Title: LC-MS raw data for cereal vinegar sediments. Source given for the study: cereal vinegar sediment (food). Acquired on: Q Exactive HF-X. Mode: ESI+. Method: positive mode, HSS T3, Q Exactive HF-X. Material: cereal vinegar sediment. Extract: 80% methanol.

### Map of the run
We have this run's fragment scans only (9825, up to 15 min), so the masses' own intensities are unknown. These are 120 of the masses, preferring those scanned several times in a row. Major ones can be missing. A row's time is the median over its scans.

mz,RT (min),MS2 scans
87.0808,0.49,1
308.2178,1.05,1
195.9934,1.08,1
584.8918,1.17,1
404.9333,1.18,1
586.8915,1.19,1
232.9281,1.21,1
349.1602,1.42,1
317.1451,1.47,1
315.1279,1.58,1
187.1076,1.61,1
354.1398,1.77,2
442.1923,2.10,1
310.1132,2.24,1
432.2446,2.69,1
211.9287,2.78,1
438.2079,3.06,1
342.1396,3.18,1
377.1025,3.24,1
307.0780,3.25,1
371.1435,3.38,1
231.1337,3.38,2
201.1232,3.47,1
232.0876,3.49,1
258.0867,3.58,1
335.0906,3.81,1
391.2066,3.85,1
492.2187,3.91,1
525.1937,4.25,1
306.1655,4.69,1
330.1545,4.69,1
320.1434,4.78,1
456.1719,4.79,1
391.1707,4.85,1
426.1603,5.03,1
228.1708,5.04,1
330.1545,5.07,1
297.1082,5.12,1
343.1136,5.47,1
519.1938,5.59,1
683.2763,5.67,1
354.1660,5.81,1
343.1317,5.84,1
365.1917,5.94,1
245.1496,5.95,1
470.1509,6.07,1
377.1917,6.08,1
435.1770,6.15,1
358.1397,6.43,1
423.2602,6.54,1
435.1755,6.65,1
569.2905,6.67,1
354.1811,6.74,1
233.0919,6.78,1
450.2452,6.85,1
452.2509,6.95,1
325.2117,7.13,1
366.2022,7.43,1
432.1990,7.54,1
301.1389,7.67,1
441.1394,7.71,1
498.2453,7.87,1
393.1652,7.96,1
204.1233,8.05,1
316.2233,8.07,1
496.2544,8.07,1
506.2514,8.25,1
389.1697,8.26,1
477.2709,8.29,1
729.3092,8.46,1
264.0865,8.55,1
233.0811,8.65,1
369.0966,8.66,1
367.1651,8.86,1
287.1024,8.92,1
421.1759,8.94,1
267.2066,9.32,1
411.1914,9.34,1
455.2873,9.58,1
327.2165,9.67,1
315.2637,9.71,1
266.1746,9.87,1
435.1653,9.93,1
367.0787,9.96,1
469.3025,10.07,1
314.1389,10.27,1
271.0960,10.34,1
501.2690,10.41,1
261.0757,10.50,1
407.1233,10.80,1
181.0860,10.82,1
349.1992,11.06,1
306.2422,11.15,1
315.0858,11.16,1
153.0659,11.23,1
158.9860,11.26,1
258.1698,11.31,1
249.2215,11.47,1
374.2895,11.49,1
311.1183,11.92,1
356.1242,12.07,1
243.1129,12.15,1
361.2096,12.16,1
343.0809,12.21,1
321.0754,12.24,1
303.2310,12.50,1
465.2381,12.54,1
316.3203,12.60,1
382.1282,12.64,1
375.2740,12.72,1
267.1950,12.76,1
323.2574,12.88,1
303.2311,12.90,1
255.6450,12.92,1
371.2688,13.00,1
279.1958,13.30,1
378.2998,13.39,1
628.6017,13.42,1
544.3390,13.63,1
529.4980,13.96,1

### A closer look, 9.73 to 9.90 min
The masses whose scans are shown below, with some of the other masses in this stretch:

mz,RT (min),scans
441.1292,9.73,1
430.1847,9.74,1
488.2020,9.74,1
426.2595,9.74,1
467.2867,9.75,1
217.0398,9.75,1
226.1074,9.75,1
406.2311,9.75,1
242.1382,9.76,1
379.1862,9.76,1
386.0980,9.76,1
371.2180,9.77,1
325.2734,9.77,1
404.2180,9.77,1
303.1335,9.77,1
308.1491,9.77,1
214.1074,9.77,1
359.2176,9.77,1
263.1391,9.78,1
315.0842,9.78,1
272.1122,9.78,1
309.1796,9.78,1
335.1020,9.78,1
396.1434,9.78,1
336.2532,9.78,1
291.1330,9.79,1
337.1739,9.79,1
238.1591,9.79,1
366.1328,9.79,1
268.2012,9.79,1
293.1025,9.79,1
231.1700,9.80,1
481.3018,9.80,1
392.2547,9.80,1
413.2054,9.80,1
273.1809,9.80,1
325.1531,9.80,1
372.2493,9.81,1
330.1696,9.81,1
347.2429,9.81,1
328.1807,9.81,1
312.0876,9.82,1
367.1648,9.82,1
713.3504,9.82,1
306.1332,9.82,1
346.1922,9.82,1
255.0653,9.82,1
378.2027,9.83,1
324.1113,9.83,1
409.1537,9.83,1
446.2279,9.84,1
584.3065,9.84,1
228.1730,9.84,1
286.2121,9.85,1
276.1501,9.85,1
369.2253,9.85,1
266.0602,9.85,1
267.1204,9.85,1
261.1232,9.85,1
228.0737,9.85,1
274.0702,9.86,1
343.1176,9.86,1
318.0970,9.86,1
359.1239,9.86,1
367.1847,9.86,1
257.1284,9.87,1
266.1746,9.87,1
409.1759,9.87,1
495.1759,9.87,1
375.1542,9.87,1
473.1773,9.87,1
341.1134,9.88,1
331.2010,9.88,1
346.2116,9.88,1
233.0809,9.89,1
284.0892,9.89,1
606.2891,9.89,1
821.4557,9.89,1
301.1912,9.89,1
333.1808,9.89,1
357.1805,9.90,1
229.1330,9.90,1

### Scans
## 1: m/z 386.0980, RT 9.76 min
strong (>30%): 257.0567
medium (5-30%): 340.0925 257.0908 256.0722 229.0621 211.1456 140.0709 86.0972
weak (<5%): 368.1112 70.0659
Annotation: Neutral losses: C5H7NO3 to 257.0567. Ranked ion formulas (unconfirmed): C18H16N3O7+, score 0.89. Top candidate: [M+H]+ of C18H15N3O7. Assuming C18H16N3O7+: assigned ions: 257.0567 C13H9N2O4+, 256.0722 C13H10N3O3+, 229.0621 C12H9N2O3+, 140.0709 C7H10NO2+, 70.0659 C4H8N+.

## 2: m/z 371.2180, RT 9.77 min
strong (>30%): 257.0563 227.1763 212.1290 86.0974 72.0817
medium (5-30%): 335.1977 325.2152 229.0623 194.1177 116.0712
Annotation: Ion C18H31N2O6+, likely [M+H]+ of C18H30N2O6; structure open. Confidence 0.81.
Peaks: 72.0817 C4H10N+; 86.0974 C5H12N+; 116.0712 C5H10NO2+; 194.1177 C11H16NO2+; 212.1290 C11H18NO3+; 227.1763 C12H23N2O2+; 335.1977 C18H27N2O4+

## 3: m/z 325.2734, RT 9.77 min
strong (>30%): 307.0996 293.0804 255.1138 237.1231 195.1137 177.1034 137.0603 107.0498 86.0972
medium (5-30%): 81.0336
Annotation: By mass alone: 107.0498 C7H7O+, 86.0972 C5H12N+, 81.0336 C5H5O+. Commonly read as 86.0972 (leucine or isoleucine immonium), though other structures fit.

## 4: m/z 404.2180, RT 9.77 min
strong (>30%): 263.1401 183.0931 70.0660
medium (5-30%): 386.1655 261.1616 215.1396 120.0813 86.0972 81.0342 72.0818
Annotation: Best ion formula, uncertain: C21H30N3O5+. Confidence 0.59.
Peaks: 70.0660 C4H8N+; 72.0818 C4H10N+; 81.0342 C5H5O+; 86.0972 C5H12N+; 120.0813 C8H10N+; 183.0931 C12H11N2+; 215.1396 C10H19N2O3+; 261.1616 C15H21N2O2+; 263.1401 C14H19N2O3+

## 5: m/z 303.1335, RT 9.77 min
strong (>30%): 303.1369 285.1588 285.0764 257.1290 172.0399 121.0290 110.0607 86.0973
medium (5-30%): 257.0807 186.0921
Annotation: Ion C16H19N2O4+, likely [M+H]+ of C16H18N2O4; structure open. Confidence 0.72.
Peaks: 86.0973 C5H12N+; 110.0607 C6H8NO+; 121.0290 C7H5O2+; 172.0399 C10H6NO2+; 186.0921 C12H12NO+; 257.1290 C15H17N2O2+; 303.1369 C16H19N2O4+ precursor

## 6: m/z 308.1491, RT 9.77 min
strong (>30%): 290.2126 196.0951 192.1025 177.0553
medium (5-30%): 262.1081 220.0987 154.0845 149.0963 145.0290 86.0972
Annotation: Ion C16H22NO5+, likely [M+H]+ of C16H21NO5; structure open. Confidence 0.72.
Peaks: 86.0972 C5H12N+; 145.0290 C9H5O2+; 149.0963 C10H13O+; 177.0553 C10H9O3+; 192.1025 C11H14NO2+; 220.0987 C12H14NO3+; 262.1081 C14H16NO4+

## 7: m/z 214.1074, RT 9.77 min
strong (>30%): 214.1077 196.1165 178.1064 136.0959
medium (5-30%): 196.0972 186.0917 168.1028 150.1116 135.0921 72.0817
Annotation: Best ion formula, uncertain: C10H16NO4+.

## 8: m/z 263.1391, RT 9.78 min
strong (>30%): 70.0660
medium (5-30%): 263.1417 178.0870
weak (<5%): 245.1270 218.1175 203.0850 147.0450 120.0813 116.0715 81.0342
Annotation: Composition C14H19N2O3+; not identified further. Confidence 1.00. Class: Carboxylic acids and derivatives.
Peaks: 70.0660 C4H8N+; 178.0870 C10H12NO2+; 263.1417 C14H19N2O3+ precursor

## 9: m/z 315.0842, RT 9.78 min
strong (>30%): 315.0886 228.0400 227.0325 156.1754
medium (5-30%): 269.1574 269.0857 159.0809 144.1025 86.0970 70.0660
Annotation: Best ion formula, uncertain: C15H16NaO6+. This ion alone may not settle the call. Confidence 0.87.
Peaks: 159.0809 C11H11O+; 227.0325 C11H8NaO4+; 228.0400 C11H9NaO4+•; 315.0886 C15H16NaO6+ precursor

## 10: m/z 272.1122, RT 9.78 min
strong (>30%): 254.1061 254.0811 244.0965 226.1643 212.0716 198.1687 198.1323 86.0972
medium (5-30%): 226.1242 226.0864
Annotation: By mass alone: 86.0972 C5H12N+. Commonly read as 86.0972 (leucine or isoleucine immonium), though other structures fit.

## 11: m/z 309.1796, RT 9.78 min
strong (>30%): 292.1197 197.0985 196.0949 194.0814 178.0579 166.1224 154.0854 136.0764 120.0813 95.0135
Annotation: By mass alone: 120.0813 C8H10N+, 95.0135 C5H3O2+. Commonly read as 120.0813 (phenylalanine immonium), though other structures fit.

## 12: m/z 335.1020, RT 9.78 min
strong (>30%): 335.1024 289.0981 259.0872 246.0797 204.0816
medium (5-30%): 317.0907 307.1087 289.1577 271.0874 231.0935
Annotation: Ion C19H15N2O4+, likely [M+H]+ of C19H14N2O4; structure open. Confidence 0.72.
Peaks: 204.0816 C15H10N+; 231.0935 C16H11N2+; 246.0797 C16H10N2O+•; 259.0872 C17H11N2O+; 271.0874 C18H11N2O+; 289.0981 C18H13N2O2+; 307.1087 C18H15N2O3+; 335.1024 C19H15N2O4+ precursor

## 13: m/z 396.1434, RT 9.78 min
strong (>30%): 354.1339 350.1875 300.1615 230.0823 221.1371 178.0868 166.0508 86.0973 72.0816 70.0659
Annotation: Neutral losses: C2H2O to 354.1339. By mass alone: 86.0973 C5H12N+, 72.0816 C4H10N+, 70.0659 C4H8N+. Commonly read as 86.0973 (leucine or isoleucine immonium), 70.0659 (proline immonium), though other structures fit.

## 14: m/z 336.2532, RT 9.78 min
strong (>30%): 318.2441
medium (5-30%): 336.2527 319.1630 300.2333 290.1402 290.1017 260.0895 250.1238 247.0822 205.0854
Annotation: Ion C20H34NO3+, likely [M+H]+ of C20H33NO3; structure open. Confidence 0.86.
Peaks: 300.2333 C20H30NO+; 318.2441 C20H32NO2+; 336.2527 C20H34NO3+ precursor

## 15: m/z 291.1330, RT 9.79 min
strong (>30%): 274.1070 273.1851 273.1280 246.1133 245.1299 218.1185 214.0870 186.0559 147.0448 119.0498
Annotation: Neutral losses: NH3 to 274.1070, CH3NO to 246.1133. Ranked ion formulas (unconfirmed): C15H19N2O4+, score 0.73. Top candidate: [M+H]+ of C15H18N2O4. Assuming C15H19N2O4+: assigned product ions: 246.1133 C14H16NO3+, 245.1299 C14H17N2O2+, 218.1185 C13H16NO2+, 214.0870 C13H12NO2+, 186.0559 C11H8NO2+, 147.0448 C9H7O2+, 119.0498 C8H7O+.

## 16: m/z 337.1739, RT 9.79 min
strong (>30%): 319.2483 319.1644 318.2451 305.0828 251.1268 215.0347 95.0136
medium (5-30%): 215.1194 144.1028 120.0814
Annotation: Neutral losses: H2O to 319.1644. By mass alone: 144.1028 C7H14NO2+, 120.0814 C8H10N+, 95.0136 C5H3O2+. Commonly read as 120.0814 (phenylalanine immonium), though other structures fit.

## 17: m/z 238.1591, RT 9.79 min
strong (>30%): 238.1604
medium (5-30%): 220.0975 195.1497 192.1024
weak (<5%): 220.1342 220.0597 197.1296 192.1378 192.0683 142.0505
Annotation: No confident match or formula.

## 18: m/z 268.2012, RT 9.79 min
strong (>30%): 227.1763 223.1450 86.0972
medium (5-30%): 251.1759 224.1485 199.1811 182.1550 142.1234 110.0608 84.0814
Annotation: Composition C14H26N3O2+; not identified further. Confidence 0.96.
Peaks: 84.0814 C5H10N+; 86.0972 C5H12N+; 110.0608 C6H8NO+; 142.1234 C8H16NO+; 182.1550 C11H20NO+; 199.1811 C11H23N2O+; 223.1450 C12H19N2O2+; 227.1763 C12H23N2O2+; 251.1759 C14H23N2O2+

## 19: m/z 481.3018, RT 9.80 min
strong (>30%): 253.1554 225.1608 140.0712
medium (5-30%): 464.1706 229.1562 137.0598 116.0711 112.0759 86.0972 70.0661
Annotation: Ion C24H41N4O6+, likely [M+H]+ of C24H40N4O6; structure open. Confidence 0.95. Class: Polypeptides.
Peaks: 70.0661 C4H8N+; 86.0972 C5H12N+; 112.0759 C6H10NO+; 116.0711 C5H10NO2+; 137.0598 C8H9O2+; 140.0712 C7H10NO2+; 225.1608 C12H21N2O2+; 229.1562 C11H21N2O3+; 253.1554 C13H21N2O3+

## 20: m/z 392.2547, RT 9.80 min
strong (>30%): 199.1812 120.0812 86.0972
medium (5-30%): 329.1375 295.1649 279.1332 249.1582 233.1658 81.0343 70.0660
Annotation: By mass alone: 120.0812 C8H10N+, 86.0972 C5H12N+, 81.0343 C5H5O+, 70.0660 C4H8N+. Commonly read as 120.0812 (phenylalanine immonium), 86.0972 (leucine or isoleucine immonium), though other structures fit. Ranked ion formulas (unconfirmed): C21H34N3O4+, score 0.26.

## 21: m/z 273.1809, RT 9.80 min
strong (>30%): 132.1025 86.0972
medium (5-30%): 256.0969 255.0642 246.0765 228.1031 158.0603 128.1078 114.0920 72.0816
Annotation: Ion C13H25N2O4+, likely [M+H]+ of C13H24N2O4; structure open. Confidence 0.97. Class: Carboxylic acids and derivatives.
Peaks: 72.0816 C4H10N+; 86.0972 C5H12N+; 114.0920 C6H12NO+; 128.1078 C7H14NO+; 132.1025 C6H14NO2+

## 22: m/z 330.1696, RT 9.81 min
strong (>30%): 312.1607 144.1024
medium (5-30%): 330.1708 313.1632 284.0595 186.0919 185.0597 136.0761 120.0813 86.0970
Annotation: Ion C19H24NO4+, likely [M+H]+ of C19H23NO4; structure open. Confidence 0.83.
Peaks: 86.0970 C5H12N+; 120.0813 C8H10N+; 136.0761 C8H10NO+; 144.1024 C7H14NO2+; 185.0597 C12H9O2+; 186.0919 C12H12NO+; 312.1607 C19H22NO3+; 330.1708 C19H24NO4+ precursor

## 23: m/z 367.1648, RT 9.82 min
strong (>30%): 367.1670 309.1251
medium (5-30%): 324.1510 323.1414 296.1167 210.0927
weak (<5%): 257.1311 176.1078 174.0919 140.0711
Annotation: Ion C21H23N2O4+, likely [M+H]+ of C21H22N2O4; structure open. Confidence 0.85.
Peaks: 140.0711 C7H10NO2+; 174.0919 C11H12NO+; 176.1078 C11H14NO+; 210.0927 C14H12NO+; 296.1167 C17H16N2O3+•; 309.1251 C18H17N2O3+; 323.1414 C19H19N2O3+; 367.1670 C21H23N2O4+ precursor

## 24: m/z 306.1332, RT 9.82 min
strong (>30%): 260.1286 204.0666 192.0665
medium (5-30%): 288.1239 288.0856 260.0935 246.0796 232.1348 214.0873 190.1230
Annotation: Composition C16H20NO5+; not identified further. Confidence 1.00.
Peaks: 190.1230 C12H16NO+; 192.0665 C10H10NO3+; 204.0666 C11H10NO3+; 214.0873 C13H12NO2+; 232.1348 C14H18NO2+; 260.0935 C14H14NO4+; 260.1286 C15H18NO3+; 288.1239 C16H18NO4+

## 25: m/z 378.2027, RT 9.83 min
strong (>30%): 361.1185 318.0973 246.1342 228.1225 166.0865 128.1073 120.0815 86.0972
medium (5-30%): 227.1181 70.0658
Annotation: Best ion formula, uncertain: C19H28N3O5+. This ion alone may not settle the call. Confidence 0.53.
Peaks: 70.0658 C4H8N+; 86.0972 C5H12N+; 120.0815 C8H10N+; 128.1073 C7H14NO+; 166.0865 C9H12NO2+; 227.1181 C14H15N2O+; 246.1342 C11H20NO5+

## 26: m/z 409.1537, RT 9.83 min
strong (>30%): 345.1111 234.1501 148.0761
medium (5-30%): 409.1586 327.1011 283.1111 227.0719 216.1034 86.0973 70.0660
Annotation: By mass alone: 86.0973 C5H12N+, 70.0660 C4H8N+. Commonly read as 86.0973 (leucine or isoleucine immonium), 70.0660 (proline immonium), though other structures fit.

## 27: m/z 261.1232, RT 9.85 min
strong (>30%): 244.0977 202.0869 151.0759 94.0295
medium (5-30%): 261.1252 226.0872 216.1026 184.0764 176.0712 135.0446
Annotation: Composition C14H17N2O3+; not identified further. Confidence 0.99.
Peaks: 94.0295 C5H4NO+; 135.0446 C8H7O2+; 151.0759 C9H11O2+; 176.0712 C10H10NO2+; 184.0764 C12H10NO+; 202.0869 C12H12NO2+; 216.1026 C13H14NO2+; 226.0872 C14H12NO2+; 244.0977 C14H14NO3+; 261.1252 C14H17N2O3+ precursor

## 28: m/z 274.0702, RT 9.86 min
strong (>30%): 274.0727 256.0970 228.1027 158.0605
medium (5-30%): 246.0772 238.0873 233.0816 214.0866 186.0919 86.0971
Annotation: Neutral losses: CO to 246.0772. By mass alone: 86.0971 C5H12N+. Commonly read as 86.0971 (leucine or isoleucine immonium), though other structures fit.

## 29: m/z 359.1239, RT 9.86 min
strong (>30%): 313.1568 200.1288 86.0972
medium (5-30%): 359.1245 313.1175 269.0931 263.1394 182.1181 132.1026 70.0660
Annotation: Best ion formula, uncertain: C18H19N2O6+. This scan alone may not settle the call.

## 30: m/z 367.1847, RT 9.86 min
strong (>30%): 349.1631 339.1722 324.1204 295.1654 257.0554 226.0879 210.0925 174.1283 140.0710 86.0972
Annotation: By mass alone: 174.1283 C12H16N+, 140.0710 C7H10NO2+, 86.0972 C5H12N+. Commonly read as 86.0972 (leucine or isoleucine immonium), though other structures fit.

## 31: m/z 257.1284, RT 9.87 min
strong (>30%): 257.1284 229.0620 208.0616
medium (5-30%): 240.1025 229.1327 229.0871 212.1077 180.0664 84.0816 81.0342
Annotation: Neutral losses: NH3 to 240.1025, CH3NO to 212.1077. By mass alone: 84.0816 C5H10N+, 81.0342 C5H5O+. Commonly read as 84.0816 (lysine or pipecolate immonium), though other structures fit.

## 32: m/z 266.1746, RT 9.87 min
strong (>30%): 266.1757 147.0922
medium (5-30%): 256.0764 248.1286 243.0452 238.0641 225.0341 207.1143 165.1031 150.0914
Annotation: Unknown.

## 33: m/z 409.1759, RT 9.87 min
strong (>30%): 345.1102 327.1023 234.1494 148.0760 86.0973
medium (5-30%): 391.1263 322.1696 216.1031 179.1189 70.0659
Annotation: Best ion formula, uncertain: C23H25N2O5+. Confidence 0.54.
Peaks: 70.0659 C4H8N+; 86.0973 C5H12N+; 148.0760 C9H10NO+; 179.1189 C10H15N2O+; 216.1031 C13H14NO2+; 234.1494 C14H20NO2+; 322.1696 C20H22N2O2+•; 327.1023 C22H15O3+

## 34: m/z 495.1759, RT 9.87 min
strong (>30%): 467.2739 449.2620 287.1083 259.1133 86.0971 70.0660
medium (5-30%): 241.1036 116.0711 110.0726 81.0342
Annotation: By mass alone: 116.0711 C5H10NO2+, 86.0971 C5H12N+, 81.0342 C5H5O+, 70.0660 C4H8N+. Commonly read as 86.0971 (leucine or isoleucine immonium), 70.0660 (proline immonium), though other structures fit.

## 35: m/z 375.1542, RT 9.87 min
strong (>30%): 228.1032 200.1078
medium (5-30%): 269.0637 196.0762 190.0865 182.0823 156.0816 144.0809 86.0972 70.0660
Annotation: Ranked ion formulas (unconfirmed): C19H23N2O6+, score 0.72. Top candidate: [M+H]+ of C19H22N2O6. Assuming C19H23N2O6+: peaks explained: 228.1032 C14H14NO2+, 200.1078 C13H14NO+, 196.0762 C13H10NO+, 190.0865 C11H12NO2+, 182.0823 C9H12NO3+, 156.0816 C11H10N+, 144.0809 C10H10N+, 86.0972 C5H12N+, 70.0660 C4H8N+.

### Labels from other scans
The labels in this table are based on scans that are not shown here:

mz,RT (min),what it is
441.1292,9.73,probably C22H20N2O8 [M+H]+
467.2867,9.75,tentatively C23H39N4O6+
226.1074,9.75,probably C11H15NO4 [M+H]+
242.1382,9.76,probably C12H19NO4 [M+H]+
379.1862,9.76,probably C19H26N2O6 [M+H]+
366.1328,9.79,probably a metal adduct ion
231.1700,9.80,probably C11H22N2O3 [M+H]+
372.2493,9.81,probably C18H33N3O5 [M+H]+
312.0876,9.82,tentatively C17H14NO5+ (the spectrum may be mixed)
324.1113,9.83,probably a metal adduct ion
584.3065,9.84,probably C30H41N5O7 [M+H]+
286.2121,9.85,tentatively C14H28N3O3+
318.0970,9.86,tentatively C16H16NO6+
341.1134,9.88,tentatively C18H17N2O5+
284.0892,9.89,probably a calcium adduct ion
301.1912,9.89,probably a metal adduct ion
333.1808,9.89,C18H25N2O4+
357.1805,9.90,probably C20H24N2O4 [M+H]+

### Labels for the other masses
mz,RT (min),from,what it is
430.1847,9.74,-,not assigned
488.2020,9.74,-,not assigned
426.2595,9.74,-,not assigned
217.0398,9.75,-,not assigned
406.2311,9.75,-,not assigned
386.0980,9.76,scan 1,not assigned
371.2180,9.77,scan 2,probably C18H30N2O6 [M+H]+
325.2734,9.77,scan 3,not assigned
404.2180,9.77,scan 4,tentatively C21H30N3O5+
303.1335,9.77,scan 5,probably C16H18N2O4 [M+H]+
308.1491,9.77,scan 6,probably C16H21NO5 [M+H]+
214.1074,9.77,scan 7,tentatively C10H16NO4+
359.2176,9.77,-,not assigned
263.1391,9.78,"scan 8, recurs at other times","C14H19N2O3+ (perhaps background, or a peak's tail)"
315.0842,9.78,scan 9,tentatively C15H16NaO6+
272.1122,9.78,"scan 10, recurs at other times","not assigned (perhaps background, or a peak's tail)"
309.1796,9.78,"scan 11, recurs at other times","not assigned (perhaps background, or a peak's tail)"
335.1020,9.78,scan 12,probably C19H14N2O4 [M+H]+
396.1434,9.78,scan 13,not assigned
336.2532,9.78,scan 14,probably C20H33NO3 [M+H]+
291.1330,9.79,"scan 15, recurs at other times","not assigned (perhaps background, or a peak's tail)"
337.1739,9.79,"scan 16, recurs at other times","not assigned (perhaps background, or a peak's tail)"
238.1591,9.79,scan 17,not assigned
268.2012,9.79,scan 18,C14H26N3O2+
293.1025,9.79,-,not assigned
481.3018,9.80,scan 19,probably C24H40N4O6 [M+H]+
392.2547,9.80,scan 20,not assigned
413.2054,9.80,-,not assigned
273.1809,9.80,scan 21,probably C13H24N2O4 [M+H]+
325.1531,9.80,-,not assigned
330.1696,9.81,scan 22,probably C19H23NO4 [M+H]+
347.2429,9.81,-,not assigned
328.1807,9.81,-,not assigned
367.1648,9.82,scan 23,probably C21H22N2O4 [M+H]+
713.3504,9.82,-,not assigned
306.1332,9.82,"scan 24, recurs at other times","C16H20NO5+ (perhaps background, or a peak's tail)"
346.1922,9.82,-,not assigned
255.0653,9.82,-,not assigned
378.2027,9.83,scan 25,tentatively C19H28N3O5+
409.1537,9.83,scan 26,not assigned
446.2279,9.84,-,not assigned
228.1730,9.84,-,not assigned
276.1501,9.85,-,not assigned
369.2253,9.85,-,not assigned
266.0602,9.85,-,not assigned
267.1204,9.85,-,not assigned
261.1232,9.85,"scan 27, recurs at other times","C14H17N2O3+ (perhaps background, or a peak's tail)"
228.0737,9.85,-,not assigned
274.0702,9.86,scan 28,not assigned
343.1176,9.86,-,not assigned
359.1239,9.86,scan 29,tentatively C18H19N2O6+
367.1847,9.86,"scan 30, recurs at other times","not assigned (perhaps background, or a peak's tail)"
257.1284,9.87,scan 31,not assigned
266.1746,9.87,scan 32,not assigned
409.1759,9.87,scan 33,tentatively C23H25N2O5+
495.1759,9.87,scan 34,not assigned
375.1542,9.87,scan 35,not assigned
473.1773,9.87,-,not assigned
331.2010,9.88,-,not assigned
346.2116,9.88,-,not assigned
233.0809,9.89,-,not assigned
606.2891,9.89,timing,probably [M+Na]+ of the molecule that gives 584.3065 (C30H41N5O7)
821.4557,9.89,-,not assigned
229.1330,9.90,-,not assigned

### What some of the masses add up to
- At 9.84 min, 2 masses probably come from one molecule, C30H41N5O7: 584.3065 [M+H]+ and 606.2891 [M+Na]+.